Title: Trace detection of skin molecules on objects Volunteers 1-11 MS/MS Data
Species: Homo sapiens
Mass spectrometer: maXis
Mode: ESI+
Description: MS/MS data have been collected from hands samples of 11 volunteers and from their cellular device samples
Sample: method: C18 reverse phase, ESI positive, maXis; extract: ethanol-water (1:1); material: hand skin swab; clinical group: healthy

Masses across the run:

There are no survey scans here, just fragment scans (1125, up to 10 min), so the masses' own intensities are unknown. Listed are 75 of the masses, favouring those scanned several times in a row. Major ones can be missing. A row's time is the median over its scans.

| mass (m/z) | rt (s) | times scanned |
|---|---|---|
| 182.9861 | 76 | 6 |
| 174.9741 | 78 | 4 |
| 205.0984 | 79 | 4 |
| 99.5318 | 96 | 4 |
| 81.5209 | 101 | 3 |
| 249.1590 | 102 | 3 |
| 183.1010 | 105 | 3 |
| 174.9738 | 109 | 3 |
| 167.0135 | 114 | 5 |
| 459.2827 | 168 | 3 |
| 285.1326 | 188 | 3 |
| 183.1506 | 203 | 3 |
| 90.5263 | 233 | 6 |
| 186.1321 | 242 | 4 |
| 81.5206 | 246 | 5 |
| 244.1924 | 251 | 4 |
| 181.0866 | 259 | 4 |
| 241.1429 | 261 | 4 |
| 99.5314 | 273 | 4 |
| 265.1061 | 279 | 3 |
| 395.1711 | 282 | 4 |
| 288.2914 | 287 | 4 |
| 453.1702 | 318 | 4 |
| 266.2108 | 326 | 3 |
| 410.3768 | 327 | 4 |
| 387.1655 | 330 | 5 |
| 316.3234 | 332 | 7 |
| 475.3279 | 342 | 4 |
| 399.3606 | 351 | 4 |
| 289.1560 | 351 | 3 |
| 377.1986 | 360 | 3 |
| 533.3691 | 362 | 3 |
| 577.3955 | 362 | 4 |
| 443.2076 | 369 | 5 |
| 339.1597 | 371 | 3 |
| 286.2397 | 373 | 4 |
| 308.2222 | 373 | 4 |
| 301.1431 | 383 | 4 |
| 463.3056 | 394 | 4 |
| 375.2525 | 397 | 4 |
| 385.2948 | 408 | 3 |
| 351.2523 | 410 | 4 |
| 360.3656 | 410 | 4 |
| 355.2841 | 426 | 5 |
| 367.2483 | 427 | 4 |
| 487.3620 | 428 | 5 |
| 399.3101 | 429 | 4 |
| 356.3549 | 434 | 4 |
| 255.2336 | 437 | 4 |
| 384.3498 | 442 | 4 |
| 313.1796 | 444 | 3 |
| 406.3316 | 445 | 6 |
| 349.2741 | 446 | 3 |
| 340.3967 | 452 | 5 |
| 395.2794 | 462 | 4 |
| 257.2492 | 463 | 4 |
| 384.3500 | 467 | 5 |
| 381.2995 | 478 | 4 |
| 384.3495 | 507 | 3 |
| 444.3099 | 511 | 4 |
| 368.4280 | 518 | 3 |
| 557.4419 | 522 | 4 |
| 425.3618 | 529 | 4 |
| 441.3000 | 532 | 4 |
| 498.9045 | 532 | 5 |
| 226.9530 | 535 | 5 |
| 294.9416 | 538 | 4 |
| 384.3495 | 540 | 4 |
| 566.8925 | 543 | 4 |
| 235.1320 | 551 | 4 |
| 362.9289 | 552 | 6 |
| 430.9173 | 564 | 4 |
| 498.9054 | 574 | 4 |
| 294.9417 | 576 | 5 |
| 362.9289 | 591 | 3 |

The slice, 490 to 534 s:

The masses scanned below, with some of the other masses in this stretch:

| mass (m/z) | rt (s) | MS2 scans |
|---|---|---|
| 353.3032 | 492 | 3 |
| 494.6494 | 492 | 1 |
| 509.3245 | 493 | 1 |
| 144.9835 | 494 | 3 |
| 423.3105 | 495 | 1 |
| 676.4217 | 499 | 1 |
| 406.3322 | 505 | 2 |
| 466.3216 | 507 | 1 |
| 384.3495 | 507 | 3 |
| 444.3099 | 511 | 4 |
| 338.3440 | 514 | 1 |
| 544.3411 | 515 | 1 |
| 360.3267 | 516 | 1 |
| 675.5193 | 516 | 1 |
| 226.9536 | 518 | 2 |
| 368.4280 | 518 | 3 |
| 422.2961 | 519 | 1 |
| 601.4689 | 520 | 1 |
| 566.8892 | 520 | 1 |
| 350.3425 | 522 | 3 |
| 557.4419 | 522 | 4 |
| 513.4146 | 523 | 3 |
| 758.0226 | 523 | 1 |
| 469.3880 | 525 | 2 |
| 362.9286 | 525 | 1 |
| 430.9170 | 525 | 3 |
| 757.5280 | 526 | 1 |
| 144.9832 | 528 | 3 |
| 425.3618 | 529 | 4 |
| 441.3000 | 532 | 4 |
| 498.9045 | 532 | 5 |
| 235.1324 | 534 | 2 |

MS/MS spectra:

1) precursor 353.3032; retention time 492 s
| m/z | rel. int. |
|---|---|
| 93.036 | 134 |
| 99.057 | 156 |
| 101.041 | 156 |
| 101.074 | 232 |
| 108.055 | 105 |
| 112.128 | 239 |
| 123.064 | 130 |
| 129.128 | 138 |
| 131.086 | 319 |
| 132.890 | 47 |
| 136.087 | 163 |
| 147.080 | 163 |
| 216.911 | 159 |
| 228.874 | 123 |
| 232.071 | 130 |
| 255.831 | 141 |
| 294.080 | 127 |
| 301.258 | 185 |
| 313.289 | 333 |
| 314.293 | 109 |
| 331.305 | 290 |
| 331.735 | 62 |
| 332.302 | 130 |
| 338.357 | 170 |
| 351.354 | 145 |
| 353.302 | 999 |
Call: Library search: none. Formula: undetermined. By mass alone: 131.086 C10H11+, 108.055 C5H6N3+.

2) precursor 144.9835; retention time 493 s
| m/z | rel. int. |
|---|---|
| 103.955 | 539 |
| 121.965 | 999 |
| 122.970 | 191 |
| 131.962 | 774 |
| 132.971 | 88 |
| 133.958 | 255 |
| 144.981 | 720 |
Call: Probably not a sample metabolite as such: iron adduct ion, FeC3H7NO2+. A better scan would help confirm this. (p = 0.93)

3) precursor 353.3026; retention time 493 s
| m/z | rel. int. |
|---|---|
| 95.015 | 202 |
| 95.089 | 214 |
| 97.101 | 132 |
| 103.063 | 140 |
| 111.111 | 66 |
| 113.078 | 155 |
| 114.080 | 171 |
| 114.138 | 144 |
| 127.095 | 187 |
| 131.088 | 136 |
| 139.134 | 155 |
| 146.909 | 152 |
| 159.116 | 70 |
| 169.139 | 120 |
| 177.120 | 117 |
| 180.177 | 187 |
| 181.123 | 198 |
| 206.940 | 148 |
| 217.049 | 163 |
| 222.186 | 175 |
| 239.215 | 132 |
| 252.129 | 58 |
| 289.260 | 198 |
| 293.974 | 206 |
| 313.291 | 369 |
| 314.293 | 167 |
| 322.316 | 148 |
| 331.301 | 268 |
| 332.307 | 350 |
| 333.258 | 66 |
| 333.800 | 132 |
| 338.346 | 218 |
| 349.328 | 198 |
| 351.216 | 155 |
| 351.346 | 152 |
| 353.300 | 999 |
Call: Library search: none. Formula: undetermined. By mass alone: 97.101 C7H13+.

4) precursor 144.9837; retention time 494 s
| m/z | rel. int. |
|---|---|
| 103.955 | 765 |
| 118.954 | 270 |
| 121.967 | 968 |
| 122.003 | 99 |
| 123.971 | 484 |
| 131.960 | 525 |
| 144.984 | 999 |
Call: Probably not a sample metabolite as such: iron adduct ion, FeC3H7NO2+. (p = 0.95)

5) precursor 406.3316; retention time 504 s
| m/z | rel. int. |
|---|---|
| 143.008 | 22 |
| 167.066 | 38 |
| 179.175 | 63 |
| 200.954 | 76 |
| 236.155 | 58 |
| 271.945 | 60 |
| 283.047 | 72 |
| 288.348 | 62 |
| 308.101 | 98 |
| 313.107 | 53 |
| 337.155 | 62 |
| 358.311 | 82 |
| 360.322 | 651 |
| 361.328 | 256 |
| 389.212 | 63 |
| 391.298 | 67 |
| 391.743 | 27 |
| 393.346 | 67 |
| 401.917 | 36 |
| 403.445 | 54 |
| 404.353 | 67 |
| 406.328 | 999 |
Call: Tentative composition C23H45NNaO3+. This ion alone may not settle the call.

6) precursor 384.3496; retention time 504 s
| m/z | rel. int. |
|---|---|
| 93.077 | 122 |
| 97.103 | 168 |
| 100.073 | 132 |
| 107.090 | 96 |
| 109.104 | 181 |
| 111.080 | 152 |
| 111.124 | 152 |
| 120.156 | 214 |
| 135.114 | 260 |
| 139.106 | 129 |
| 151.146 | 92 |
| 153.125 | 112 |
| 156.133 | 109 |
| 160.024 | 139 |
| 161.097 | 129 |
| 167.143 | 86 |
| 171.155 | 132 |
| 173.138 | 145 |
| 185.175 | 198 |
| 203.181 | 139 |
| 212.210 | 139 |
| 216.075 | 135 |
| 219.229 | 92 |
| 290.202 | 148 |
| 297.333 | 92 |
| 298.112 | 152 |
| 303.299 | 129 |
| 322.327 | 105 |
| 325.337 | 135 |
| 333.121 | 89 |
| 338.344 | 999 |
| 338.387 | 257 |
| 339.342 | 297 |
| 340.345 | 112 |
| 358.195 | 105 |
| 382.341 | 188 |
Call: Composition C23H46NO3+; not identified further. Much of the strong signal is not assigned to this ion.

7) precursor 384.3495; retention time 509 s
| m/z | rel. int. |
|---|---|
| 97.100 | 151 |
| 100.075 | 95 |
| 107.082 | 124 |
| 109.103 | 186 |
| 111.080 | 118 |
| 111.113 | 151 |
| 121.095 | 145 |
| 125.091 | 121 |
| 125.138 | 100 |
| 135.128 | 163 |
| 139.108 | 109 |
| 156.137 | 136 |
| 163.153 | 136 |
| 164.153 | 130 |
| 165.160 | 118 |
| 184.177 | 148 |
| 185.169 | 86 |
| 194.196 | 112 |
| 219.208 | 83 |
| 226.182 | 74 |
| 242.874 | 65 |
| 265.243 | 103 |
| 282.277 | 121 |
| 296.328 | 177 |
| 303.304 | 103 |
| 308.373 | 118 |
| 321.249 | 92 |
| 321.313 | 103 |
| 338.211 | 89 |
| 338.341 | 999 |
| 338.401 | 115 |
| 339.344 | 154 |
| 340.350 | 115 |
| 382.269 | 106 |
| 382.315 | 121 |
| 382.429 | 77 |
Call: Composition C23H46NO3+; not identified further. Much of the strong signal is not assigned to this ion.

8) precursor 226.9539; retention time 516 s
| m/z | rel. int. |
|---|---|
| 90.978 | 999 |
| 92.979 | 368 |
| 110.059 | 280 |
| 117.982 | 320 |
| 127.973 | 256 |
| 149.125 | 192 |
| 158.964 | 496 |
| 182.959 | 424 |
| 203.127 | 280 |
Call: Likely salt cluster ion. A better scan would help confirm this. (p = 0.72)

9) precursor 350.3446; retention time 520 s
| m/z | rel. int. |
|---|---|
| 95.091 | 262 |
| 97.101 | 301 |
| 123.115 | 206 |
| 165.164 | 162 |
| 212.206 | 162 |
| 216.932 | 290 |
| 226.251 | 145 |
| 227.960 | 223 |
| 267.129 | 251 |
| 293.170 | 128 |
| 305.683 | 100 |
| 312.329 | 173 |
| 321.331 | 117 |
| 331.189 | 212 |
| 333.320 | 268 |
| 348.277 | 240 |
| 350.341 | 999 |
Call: Tentative composition C23H44NO+.

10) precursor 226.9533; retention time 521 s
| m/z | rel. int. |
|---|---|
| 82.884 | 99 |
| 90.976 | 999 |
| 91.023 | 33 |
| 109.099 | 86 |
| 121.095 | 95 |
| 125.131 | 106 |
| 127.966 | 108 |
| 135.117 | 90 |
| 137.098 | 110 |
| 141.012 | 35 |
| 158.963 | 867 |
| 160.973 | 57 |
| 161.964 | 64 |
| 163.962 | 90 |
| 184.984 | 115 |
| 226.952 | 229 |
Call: Likely salt cluster ion. (p = 0.80)

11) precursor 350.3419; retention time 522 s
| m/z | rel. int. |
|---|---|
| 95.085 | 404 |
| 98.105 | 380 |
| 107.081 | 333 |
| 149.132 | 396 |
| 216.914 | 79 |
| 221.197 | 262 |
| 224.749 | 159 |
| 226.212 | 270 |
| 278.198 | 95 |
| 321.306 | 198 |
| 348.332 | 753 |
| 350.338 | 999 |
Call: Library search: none. Formula: undetermined. By mass alone: 149.132 C11H17+, 107.081 C3H11N2O2+.

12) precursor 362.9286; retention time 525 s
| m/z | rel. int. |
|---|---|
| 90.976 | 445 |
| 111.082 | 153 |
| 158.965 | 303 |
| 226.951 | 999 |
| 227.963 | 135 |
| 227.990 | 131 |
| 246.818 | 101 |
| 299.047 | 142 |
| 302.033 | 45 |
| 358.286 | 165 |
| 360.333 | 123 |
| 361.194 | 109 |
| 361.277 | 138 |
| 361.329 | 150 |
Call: Likely salt cluster ion. (p = 0.80)

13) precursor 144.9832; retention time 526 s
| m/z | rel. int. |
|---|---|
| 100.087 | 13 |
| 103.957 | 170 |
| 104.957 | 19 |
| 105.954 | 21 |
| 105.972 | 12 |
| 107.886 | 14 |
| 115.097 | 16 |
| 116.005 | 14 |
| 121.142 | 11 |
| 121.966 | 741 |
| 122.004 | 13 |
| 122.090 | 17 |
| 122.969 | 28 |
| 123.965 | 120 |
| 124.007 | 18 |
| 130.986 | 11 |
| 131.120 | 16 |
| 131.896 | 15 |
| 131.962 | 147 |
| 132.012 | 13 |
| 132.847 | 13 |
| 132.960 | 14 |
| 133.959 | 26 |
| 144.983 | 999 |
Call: Likely inorganic or metal-containing ion. A better scan would help confirm this. (p = 0.78)

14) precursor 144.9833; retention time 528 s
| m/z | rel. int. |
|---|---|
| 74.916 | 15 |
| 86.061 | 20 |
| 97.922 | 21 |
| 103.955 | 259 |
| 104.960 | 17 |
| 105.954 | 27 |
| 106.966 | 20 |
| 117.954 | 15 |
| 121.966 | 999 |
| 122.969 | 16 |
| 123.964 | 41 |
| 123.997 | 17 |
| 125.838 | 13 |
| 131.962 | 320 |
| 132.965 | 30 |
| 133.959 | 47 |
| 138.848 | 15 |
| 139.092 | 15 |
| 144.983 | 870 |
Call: Likely inorganic or metal-containing ion. (p = 0.80)

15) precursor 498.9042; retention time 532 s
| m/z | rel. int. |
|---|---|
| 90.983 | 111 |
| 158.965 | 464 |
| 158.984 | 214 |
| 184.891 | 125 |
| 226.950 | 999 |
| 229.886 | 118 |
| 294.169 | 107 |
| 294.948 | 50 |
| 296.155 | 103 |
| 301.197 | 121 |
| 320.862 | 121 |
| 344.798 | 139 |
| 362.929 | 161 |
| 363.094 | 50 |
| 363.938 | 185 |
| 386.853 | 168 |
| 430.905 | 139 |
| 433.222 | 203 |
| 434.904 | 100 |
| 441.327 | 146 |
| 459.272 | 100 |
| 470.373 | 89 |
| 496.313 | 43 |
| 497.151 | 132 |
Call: Likely salt cluster ion. A better scan would help confirm this. (p = 0.64)

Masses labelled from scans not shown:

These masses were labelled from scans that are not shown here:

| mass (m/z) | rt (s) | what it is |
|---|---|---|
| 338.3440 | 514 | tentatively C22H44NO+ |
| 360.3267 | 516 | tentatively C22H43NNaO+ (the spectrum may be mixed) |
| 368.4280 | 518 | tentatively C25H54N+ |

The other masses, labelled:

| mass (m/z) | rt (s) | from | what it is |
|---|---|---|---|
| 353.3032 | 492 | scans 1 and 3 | unassigned |
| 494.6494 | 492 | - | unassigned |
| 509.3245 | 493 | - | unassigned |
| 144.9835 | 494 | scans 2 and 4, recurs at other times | probably an iron adduct ion (perhaps background, or a peak's tail) |
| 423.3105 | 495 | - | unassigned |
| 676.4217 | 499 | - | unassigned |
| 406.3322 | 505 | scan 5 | tentatively C23H45NNaO3+ |
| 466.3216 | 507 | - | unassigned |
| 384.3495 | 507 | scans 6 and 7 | probably C23H46NO3+ (the spectrum may be mixed) |
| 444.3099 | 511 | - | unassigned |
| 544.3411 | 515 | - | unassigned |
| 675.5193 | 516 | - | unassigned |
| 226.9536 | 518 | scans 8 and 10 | probably a salt cluster ion |
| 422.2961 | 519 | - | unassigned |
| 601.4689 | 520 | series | probably a PEG-type polymer or detergent, one of a series 44.026 Da apart in neutral mass |
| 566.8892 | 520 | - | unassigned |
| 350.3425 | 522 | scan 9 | tentatively C23H44NO+ |
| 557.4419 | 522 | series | probably a PEG-type polymer or detergent, one of a series 44.026 Da apart in neutral mass |
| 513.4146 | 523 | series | probably a PEG-type polymer or detergent, one of a series 44.026 Da apart in neutral mass |
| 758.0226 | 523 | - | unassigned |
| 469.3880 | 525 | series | probably a PEG-type polymer or detergent, one of a series 44.026 Da apart in neutral mass |
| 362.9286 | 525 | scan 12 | probably a salt cluster ion |
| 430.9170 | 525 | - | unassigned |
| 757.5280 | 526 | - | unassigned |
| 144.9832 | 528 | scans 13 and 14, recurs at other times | probably an inorganic or metal-containing ion (perhaps background, or a peak's tail) |
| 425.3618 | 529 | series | probably a PEG-type polymer or detergent, one of a series 44.026 Da apart in neutral mass |
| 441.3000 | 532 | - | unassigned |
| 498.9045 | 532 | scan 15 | probably a salt cluster ion |
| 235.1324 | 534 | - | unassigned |